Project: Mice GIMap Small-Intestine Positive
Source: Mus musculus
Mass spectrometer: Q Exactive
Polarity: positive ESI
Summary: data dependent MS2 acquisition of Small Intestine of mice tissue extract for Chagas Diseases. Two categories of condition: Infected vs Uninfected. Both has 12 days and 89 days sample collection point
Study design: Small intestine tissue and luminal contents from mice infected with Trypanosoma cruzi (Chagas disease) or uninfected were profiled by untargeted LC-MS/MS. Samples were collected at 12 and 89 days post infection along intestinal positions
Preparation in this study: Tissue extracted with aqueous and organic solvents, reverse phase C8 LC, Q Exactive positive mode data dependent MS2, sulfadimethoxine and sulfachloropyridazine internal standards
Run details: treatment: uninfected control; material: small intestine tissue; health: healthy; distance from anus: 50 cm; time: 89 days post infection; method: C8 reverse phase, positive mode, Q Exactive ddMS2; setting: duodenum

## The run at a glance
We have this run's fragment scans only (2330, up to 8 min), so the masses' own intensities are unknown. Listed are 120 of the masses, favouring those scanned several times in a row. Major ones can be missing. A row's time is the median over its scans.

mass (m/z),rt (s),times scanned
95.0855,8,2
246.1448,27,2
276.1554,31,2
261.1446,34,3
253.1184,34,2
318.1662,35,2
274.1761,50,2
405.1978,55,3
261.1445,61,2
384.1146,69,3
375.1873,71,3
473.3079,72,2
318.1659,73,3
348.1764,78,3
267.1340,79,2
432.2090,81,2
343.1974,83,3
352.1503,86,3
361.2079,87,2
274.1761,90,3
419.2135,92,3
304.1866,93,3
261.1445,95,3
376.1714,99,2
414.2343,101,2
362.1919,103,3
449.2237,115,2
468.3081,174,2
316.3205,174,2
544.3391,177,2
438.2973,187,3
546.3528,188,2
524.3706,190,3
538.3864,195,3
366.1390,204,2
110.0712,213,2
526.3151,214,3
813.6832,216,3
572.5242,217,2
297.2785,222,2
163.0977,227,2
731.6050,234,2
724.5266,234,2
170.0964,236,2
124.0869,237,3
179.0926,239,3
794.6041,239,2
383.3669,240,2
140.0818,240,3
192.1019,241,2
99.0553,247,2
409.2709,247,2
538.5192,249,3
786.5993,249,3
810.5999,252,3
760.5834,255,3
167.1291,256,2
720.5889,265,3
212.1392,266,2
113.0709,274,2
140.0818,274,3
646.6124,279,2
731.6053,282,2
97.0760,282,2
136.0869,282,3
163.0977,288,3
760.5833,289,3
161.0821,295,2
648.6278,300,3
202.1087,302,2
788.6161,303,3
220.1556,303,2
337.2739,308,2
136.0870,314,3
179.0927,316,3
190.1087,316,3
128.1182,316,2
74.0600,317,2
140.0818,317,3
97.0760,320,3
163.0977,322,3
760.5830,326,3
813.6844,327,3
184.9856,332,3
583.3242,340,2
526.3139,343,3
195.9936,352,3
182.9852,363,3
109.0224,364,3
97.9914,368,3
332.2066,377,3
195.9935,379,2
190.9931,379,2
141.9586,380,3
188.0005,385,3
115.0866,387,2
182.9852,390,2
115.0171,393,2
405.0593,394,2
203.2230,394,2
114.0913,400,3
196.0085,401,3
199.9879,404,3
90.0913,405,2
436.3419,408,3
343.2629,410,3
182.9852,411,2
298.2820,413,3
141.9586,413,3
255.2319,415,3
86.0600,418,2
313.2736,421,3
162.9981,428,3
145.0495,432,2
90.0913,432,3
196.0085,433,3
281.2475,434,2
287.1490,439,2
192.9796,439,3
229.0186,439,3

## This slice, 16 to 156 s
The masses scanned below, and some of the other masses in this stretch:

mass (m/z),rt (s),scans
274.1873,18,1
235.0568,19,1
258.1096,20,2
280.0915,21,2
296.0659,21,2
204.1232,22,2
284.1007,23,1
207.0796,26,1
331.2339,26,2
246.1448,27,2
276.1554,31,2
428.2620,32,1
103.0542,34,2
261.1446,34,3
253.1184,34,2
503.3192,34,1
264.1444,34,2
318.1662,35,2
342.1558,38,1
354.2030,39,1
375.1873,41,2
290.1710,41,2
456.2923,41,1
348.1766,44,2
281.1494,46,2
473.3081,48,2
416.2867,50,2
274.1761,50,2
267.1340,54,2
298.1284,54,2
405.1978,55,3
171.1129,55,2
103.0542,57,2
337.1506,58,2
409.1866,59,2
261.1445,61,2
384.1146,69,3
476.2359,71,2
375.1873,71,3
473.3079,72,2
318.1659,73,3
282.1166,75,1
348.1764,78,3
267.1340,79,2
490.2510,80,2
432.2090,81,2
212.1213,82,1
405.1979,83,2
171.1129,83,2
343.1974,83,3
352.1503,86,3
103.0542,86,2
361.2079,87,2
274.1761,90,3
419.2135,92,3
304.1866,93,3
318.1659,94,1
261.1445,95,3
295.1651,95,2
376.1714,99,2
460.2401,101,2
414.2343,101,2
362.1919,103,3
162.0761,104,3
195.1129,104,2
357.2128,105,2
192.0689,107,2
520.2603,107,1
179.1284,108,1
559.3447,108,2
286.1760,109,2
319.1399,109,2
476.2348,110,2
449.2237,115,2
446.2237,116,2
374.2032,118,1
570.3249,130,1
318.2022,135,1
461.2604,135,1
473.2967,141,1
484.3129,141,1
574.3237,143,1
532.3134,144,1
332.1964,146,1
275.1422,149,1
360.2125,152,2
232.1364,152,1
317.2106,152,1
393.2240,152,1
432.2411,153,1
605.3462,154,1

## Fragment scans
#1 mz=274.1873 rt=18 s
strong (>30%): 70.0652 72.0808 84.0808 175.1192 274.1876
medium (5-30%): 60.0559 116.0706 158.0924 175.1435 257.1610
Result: Ion C11H24N5O3+, likely [M+H]+ of C11H23N5O3; structure open. Estimated probability 0.94.
Structure candidates for C11H23N5O3 [M+H]+, most likely first:
- Arg-Val, CC(C)C(NC(=O)C(N)CCCNC(=N)N)C(=O)O, p=0.06
- Valylarginine, CC(C)C(N)C(=O)NC(CCCNC(=N)N)C(=O)O, p=0.04
- not listed, p=0.90

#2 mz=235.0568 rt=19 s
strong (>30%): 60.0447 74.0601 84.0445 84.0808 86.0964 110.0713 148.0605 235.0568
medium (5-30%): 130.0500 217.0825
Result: Ion formula C6H13KN4NaO2+; adduct and structure open. Another ion of the same compound would help confirm this. Estimated probability 0.97.

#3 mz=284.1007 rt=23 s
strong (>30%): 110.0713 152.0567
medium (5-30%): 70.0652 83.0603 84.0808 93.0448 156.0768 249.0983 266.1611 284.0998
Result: Ion C10H19KN3O4+, likely [M+K]+ of C10H19N3O4; structure open. Another ion of the same compound would help confirm this. Estimated probability 0.90.

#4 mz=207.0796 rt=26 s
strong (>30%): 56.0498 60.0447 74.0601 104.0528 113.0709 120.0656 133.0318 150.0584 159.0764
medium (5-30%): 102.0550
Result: Level 3: C7H14N2O3S | [M+H]+ | Glycyl-dl-methionine or isomer | CSCCC(NC(=O)CN)C(=O)O

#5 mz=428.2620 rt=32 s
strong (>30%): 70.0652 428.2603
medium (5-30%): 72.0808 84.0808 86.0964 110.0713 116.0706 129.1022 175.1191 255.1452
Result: Ion C18H34N7O5+, likely [M+H]+ of C18H33N7O5; structure open. Estimated probability 0.79.
Structure candidates for C18H33N7O5 [M+H]+, most likely first:
- CC(C)C(N)C(=O)NCC(=O)NC(CCCNC(=N)N)C(=O)N1CCCC1C(=O)O (in silico), p=0.10
- not listed, p=0.90

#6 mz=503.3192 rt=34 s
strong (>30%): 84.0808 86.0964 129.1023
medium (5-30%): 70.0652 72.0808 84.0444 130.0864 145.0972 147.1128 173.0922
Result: By mass alone: 145.0972 C6H13N2O2+, 129.1023 C6H13N2O+, 86.0964 C5H12N+, 84.0808 C5H10N+, 70.0652 C4H8N+. Commonly read as 86.0964 (leucine or isoleucine immonium), 84.0808 (lysine or pipecolate immonium), 70.0652 (proline immonium), though other structures fit. Candidate ion formulas, none certain: C22H43N6O7+ 0.14. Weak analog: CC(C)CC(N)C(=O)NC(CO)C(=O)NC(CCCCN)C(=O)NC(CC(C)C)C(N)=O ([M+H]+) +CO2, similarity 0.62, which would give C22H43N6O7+.

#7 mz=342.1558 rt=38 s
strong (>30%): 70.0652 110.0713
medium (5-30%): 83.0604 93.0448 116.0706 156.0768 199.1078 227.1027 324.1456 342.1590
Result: Ion formula C17H20N5O3+; adduct and structure open. Estimated probability 1.00.

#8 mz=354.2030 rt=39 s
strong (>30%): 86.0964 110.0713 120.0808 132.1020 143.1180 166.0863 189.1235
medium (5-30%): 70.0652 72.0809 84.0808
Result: Tentative composition C17H28N3O5+. Estimated probability 0.60.

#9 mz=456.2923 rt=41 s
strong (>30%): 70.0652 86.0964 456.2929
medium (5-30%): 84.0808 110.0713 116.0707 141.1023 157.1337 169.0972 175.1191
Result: Ion formula C20H38N7O5+; adduct and structure open. Estimated probability 0.94. Class: Polypeptides. This scan alone may not settle the call.

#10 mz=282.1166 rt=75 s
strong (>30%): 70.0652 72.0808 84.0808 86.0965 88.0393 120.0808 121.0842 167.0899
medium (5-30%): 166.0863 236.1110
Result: Precursor loses CH2O2 to 236.1110. Ion formula C13H17N2O5+; adduct and structure open. The selected precursor is its M+1 isotope peak. Estimated probability 0.95.

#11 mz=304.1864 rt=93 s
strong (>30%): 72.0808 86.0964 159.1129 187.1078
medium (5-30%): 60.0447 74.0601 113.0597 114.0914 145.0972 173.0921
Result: Ion C13H26N3O5+, likely [M+H]+ of C13H25N3O5; structure open. Estimated probability 1.00.
Structure candidates for C13H25N3O5 [M+H]+, most likely first:
- Thr-Ala-Ile, CCC(C)C(NC(=O)C(C)NC(=O)C(N)C(C)O)C(=O)O, p=0.30
- Ser-Val-Val, CC(C)C(NC(=O)C(NC(=O)C(N)CO)C(C)C)C(=O)O, p=0.05
- Thr-Ala-Leu, CC(C)CC(NC(=O)C(C)NC(=O)C(N)C(C)O)C(=O)O, p=0.03
- not listed, p=0.62

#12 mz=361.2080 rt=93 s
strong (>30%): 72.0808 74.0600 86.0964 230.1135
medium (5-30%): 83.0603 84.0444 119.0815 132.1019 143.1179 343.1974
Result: Ion C15H29N4O6+, likely [M+H]+ of C15H28N4O6; structure open. Estimated probability 0.98.

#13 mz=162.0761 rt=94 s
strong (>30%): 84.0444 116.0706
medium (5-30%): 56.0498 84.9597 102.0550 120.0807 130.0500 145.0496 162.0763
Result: [M+H]+, C6H11NO4, COC(=O)CCC(N)C(=O)O, Glutamic acid gamma methyl ester [level 2] Regioisomers cannot be ruled out by MS2.

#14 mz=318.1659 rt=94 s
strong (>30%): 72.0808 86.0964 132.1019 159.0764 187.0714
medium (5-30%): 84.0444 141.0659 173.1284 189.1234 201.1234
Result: Ion C13H24N3O6+, likely [M+H]+ of C13H23N3O6; structure open. Estimated probability 0.99.
Structure candidates for C13H23N3O6 [M+H]+, most likely first:
- Glu-Gly-Ile, CCC(C)C(NC(=O)CNC(=O)C(N)CCC(=O)O)C(=O)O, p=0.09
- Glu-Gly-Leu, CC(C)CC(NC(=O)CNC(=O)C(N)CCC(=O)O)C(=O)O, p=0.04
- Gly-Glu-Ile, CCC(C)C(NC(=O)C(CCC(=O)O)NC(=O)CN)C(=O)O, p=0.04
- Gly-Glu-Leu, CC(C)CC(NC(=O)C(CCC(=O)O)NC(=O)CN)C(=O)O, p=0.03
- not listed, p=0.80

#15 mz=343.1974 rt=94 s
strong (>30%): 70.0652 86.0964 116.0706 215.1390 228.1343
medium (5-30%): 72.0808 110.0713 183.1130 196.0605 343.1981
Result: Comes out with scan 12, and the two masses fit one molecule, C15H28N4O6, as [M+H]+ there and [M+H-H2O]+ here. So this ion is probably C15H27N4O5+.

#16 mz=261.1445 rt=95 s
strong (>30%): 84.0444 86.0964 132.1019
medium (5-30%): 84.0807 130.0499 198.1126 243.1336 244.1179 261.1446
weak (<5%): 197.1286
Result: [M+H]+, C11H20N2O5, CC(C)CC(N=C(O)CCC(N)C(=O)O)C(=O)O, gamma-Glutamylleucine [level 2] Isomers are not excluded.

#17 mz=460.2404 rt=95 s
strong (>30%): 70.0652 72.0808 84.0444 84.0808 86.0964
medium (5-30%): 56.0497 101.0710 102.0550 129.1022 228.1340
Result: Ion C19H34N5O8+, likely [M+H]+ of C19H33N5O8; structure open. Estimated probability 0.93.

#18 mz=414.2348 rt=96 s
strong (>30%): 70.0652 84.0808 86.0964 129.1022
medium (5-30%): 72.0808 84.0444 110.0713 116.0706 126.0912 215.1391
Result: Ion C18H32N5O6+, likely [M+H]+ of C18H31N5O6; structure open. Estimated probability 0.94.

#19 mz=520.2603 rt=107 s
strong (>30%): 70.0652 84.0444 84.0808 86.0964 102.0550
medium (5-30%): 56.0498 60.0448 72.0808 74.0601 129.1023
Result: Ion C21H38N5O10+, likely [M+H]+ of C21H37N5O10; structure open. This scan alone may not settle the call. Estimated probability 0.86.
Structure candidates for C21H37N5O10 [M+H]+, most likely first:
- CC(C)CC(NC(=O)C(CCC(=O)O)NC(=O)C(NC(=O)CN)C(C)O)C(=O)NC(C(=O)O)C(C)O (in silico), p=0.11
- not listed, p=0.89

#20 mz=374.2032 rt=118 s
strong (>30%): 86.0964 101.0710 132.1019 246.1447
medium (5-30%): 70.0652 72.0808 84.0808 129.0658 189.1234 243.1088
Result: Ion C15H28N5O6+, likely [M+H]+ of C15H27N5O6; structure open. Estimated probability 0.98.

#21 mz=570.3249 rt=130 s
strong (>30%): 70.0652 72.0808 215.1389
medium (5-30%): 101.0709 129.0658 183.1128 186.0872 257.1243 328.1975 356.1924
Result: Ion C25H44N7O8+, likely [M+H]+ of C25H43N7O8; structure open. Estimated probability 0.93.
Structure candidates for C25H43N7O8 [M+H]+, most likely first:
- CC(N)C(=O)NCC(=O)NCC(=O)NC(C)C(=O)NC(C(=O)N1CCCC1C(=O)NC(C(=O)O)C(C)C)C(C)C (in silico), p=0.07
- CC(NC(=O)CN)C(=O)NCC(=O)NC(C)C(=O)NC(C(=O)N1CCCC1C(=O)NC(C(=O)O)C(C)C)C(C)C (in silico), p=0.03
- not listed, p=0.90

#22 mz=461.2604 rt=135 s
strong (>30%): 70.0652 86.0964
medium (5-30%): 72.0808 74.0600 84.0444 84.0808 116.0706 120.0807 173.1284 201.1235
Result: Ion C20H37N4O8+, likely [M+H]+ of C20H36N4O8; structure open. Estimated probability 0.94.

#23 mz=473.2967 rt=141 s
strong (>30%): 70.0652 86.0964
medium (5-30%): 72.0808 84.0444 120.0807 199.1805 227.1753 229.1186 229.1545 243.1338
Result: Ion C22H41N4O7+, likely [M+H]+ of C22H40N4O7; structure open. Estimated probability 0.97.

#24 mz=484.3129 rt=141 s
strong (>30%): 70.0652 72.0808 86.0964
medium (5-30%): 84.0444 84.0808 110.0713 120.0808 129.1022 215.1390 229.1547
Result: Ion formula C23H42N5O6+; adduct and structure open. Estimated probability 0.92.

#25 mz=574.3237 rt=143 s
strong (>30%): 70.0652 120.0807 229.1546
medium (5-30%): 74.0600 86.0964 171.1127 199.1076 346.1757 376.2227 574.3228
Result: Ion C29H44N5O7+, likely [M+H]+ of C29H43N5O7; structure open. Estimated probability 0.99.

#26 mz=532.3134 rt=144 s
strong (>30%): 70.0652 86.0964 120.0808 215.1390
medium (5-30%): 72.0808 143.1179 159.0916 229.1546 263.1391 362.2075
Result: Ion C27H42N5O6+, likely [M+H]+ of C27H41N5O6; structure open. Estimated probability 0.96.
Structure candidates for C27H41N5O6 [M+H]+, most likely first:
- CCC(C)C(NC(=O)CN)C(=O)NC(Cc1ccccc1)C(=O)N1CCCC1C(=O)NC(C(=O)O)C(C)C (in silico), p=0.18
- not listed, p=0.82

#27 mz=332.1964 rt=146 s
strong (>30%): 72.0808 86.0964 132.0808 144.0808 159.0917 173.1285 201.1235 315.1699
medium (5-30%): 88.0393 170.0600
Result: Tentative composition C18H26N3O3+. Estimated probability 0.68.
Structure candidates for C18H25N3O3 [M+H]+, most likely first:
- COC(=O)C(CC(C)C)NC(=O)C(N)Cc1c[nH]c2ccccc12, p=0.09
- CCC(C)C(NC(=O)C(N)Cc1c[nH]c2ccccc12)C(=O)OC (in silico), p=0.04
- not listed, p=0.87

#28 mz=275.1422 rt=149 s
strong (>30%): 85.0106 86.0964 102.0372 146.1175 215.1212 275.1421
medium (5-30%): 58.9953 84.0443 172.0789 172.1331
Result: Ion C12H23N2O3S+, likely [M+H]+ of C12H22N2O3S; structure open. Estimated probability 0.71. Class: Carboxylic acids and derivatives.

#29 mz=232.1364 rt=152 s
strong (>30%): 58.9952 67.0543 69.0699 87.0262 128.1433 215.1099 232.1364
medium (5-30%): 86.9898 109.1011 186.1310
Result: Precursor loses NH3 to 215.1099, CH2O2 to 186.1310. Likely 2-heptyl-1,3-thiazolidine-4-carboxylic acid, CCCCCCCC1NC(C(=O)O)CS1 (C11H21NO2S, [M+H]+). Estimated probability 0.70.
Structure candidates for C11H21NO2S [M+H]+, most likely first:
- 2-heptyl-1,3-thiazolidine-4-carboxylic acid, CCCCCCCC1NC(C(=O)O)CS1, p=0.70
- 2-heptan-3-yl-1,3-thiazolidine-4-carboxylic acid, CCCCC(CC)C1NC(C(=O)O)CS1, p=0.03
- not listed, p=0.27

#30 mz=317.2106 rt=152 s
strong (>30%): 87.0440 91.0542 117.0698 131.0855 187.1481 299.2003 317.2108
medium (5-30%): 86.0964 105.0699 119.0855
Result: Precursor loses H2O to 299.2003. By mass alone: 131.0855 C10H11+, 117.0698 C9H9+, 91.0542 C7H7+, 87.0440 C4H7O2+, 86.0964 C5H12N+. Commonly read as 91.0542 (benzyl or tropylium), 86.0964 (leucine or isoleucine immonium), though other structures fit.

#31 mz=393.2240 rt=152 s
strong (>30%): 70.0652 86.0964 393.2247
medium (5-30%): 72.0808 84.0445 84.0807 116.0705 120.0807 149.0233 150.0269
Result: By mass alone: 120.0807 C8H10N+, 86.0964 C5H12N+, 84.0445 C4H6NO+, 72.0808 C4H10N+, 70.0652 C4H8N+. Commonly read as 120.0807 (phenylalanine immonium), 86.0964 (leucine or isoleucine immonium), 84.0445 (glutamate or glutamine fragment), though other structures fit.

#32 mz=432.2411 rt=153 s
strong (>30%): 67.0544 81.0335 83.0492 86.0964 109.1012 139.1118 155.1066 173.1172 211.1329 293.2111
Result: Tentative composition C21H38NO6S+. Estimated probability 0.50.

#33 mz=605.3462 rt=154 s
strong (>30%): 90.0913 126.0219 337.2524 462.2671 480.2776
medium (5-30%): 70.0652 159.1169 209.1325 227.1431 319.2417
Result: Tentative composition C29H53N2O9S+. Estimated probability 0.57.

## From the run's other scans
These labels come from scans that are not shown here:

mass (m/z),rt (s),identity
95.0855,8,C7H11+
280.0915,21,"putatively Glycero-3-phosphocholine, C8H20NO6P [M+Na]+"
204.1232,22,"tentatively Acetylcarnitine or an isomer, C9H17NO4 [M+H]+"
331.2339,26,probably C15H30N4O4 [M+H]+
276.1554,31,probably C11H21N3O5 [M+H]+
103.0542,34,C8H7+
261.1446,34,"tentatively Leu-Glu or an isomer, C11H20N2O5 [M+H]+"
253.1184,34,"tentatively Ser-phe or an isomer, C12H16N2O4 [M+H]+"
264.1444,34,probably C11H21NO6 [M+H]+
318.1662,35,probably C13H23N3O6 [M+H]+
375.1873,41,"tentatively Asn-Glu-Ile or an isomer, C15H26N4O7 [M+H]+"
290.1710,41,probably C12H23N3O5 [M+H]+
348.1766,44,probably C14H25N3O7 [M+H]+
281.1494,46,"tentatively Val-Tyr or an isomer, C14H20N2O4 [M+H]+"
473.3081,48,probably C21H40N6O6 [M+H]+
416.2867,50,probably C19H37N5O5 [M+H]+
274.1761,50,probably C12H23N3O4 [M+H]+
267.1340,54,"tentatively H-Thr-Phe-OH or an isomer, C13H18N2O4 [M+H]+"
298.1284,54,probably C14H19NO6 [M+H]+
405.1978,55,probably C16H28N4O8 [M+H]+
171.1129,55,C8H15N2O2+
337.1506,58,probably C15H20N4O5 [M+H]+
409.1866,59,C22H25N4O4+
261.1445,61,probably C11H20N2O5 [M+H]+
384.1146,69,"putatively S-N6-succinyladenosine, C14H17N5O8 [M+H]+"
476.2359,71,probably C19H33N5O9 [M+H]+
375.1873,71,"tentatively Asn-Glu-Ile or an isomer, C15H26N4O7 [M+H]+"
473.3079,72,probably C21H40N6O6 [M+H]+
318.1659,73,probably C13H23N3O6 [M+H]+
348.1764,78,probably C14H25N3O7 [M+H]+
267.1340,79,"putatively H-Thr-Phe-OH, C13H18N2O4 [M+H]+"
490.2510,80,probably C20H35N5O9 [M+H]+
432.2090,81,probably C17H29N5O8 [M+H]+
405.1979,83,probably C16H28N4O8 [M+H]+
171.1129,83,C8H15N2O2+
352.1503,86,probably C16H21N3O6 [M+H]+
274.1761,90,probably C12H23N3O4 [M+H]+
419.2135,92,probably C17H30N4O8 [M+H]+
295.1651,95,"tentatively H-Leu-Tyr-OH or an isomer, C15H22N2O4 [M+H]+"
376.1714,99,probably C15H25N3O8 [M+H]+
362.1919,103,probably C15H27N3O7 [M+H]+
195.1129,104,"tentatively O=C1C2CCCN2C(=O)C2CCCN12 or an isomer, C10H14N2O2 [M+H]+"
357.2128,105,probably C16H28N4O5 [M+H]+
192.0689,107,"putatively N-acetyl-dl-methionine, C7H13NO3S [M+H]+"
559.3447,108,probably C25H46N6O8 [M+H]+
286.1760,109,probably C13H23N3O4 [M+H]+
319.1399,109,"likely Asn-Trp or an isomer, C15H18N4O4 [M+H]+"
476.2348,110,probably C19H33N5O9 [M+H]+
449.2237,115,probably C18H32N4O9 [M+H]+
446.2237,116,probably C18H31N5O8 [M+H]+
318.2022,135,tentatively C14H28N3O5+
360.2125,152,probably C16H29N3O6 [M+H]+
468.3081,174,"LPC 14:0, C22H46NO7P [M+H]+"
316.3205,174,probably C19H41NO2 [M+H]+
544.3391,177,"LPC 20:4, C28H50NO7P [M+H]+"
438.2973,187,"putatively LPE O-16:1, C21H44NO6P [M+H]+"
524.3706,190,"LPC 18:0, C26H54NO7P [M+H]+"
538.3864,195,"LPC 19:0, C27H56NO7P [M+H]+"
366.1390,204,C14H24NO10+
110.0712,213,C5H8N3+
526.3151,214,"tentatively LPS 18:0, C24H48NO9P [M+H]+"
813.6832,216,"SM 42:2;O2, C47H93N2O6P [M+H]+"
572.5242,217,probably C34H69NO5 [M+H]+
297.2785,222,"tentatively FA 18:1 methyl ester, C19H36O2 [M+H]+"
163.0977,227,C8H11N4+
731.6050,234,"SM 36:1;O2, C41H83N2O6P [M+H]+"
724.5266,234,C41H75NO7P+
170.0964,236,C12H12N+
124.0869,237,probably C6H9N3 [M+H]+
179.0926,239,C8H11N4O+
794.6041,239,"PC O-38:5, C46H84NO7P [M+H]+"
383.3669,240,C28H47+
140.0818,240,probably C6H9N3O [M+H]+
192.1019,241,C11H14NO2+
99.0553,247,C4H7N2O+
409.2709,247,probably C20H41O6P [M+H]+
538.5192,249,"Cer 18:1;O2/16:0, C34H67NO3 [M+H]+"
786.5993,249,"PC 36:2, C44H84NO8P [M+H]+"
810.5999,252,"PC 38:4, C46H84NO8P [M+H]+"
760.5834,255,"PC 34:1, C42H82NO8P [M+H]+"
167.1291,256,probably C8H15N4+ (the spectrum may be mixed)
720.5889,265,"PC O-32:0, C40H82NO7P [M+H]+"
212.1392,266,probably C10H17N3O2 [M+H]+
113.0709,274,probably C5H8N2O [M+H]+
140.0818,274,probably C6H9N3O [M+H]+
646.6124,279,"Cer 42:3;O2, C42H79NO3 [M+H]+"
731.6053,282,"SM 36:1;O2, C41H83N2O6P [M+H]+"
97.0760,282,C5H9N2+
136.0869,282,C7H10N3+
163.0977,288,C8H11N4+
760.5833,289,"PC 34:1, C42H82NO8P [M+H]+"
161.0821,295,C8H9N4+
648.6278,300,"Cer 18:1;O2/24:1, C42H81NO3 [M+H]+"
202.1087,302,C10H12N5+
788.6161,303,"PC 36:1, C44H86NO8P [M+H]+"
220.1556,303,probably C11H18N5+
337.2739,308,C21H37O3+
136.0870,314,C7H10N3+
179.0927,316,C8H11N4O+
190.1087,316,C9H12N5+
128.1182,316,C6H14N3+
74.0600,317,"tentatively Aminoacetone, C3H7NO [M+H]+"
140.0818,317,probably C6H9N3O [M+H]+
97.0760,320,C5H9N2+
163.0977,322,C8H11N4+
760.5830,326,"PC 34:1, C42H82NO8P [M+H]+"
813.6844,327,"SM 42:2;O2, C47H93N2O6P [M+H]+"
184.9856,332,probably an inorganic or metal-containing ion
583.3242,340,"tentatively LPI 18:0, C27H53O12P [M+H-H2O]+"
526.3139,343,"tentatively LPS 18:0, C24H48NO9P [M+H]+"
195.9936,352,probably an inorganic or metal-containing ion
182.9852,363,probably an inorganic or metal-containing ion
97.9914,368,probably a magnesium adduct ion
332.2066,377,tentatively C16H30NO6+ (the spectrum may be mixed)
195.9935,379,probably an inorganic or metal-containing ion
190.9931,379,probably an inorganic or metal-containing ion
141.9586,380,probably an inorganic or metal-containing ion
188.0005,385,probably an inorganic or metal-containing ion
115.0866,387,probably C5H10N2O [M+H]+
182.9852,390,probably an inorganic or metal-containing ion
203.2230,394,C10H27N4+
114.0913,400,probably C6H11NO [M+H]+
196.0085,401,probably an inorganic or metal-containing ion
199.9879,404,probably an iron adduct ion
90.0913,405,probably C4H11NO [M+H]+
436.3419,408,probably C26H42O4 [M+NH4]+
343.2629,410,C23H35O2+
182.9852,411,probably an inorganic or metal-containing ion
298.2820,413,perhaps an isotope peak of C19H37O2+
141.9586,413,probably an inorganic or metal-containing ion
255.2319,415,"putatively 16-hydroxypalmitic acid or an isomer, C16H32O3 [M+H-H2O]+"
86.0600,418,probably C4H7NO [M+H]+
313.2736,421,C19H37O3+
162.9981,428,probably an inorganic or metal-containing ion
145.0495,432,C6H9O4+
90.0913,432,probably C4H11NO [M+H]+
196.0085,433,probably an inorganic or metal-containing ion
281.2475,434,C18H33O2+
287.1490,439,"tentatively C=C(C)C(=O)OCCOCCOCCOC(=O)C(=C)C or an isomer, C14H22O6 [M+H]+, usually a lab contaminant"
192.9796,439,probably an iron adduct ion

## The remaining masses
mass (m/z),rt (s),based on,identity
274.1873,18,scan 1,probably C11H23N5O3 [M+H]+
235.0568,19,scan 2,probably C6H13KN4NaO2+
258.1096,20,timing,probably [M+H]+ of the molecule that gives 280.0915 (putatively Glycero-3-phosphocholine)
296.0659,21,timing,probably [M+K]+ of the molecule that gives 280.0915 (putatively Glycero-3-phosphocholine)
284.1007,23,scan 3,probably C10H19N3O4 [M+K]+
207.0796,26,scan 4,"tentatively Glycyl-dl-methionine or an isomer, C7H14N2O3S [M+H]+"
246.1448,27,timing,probably [M+H]+ of the molecule that gives 284.1007 (C10H19N3O4)
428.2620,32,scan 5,probably C18H33N7O5 [M+H]+
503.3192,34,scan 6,no label
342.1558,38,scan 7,C17H20N5O3+
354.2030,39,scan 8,tentatively C17H28N3O5+
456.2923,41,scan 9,probably C20H38N7O5+
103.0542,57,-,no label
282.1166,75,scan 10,perhaps an isotope peak of C13H17N2O5+
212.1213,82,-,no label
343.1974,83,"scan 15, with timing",probably [M+H-H2O]+ of the molecule that gives 361.2079 (C15H28N4O6)
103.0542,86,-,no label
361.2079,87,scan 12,probably C15H28N4O6 [M+H]+
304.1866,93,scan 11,probably C13H25N3O5 [M+H]+
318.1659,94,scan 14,probably C13H23N3O6 [M+H]+
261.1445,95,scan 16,"putatively gamma-Glutamylleucine or an isomer, C11H20N2O5 [M+H]+"
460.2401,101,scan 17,probably C19H33N5O8 [M+H]+
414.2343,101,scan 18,probably C18H31N5O6 [M+H]+
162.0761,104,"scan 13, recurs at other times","putatively Glutamic acid gamma methyl ester, C6H11NO4 [M+H]+ (perhaps background, or a peak's tail)"
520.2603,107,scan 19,probably C21H37N5O10 [M+H]+
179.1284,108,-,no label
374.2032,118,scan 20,probably C15H27N5O6 [M+H]+
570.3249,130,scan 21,probably C25H43N7O8 [M+H]+
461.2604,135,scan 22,probably C20H36N4O8 [M+H]+
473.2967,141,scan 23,probably C22H40N4O7 [M+H]+
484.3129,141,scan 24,C23H42N5O6+
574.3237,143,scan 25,probably C29H43N5O7 [M+H]+
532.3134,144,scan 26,probably C27H41N5O6 [M+H]+
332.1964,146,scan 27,tentatively C18H26N3O3+
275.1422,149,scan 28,probably C12H22N2O3S [M+H]+
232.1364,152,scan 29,"likely 2-heptyl-1,3-thiazolidine-4-carboxylic acid, C11H21NO2S [M+H]+"
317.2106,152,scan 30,no label
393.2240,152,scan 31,no label
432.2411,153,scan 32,tentatively C21H38NO6S+
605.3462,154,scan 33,tentatively C29H53N2O9S+
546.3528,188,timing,probably [M+Na]+ of the molecule that gives 524.3706 (LPC 18:0)
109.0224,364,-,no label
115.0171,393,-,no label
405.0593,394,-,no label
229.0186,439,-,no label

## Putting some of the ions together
- At 21 s, 3 masses probably come from one molecule, putatively Glycero-3-phosphocholine (C8H20NO6P): 280.0915 [M+Na]+, 258.1096 [M+H]+ and 296.0659 [M+K]+.
- At 23 s, 2 masses probably come from one molecule, C10H19N3O4: 284.1007 [M+K]+ and 246.1448 [M+H]+.
- At 87 s, 2 masses probably come from one molecule, C15H28N4O6: 361.2079 [M+H]+ and 343.1974 [M+H-H2O]+.
- At 190 s, 2 masses probably come from one molecule, LPC 18:0 (C26H54NO7P): 524.3706 [M+H]+ and 546.3528 [M+Na]+.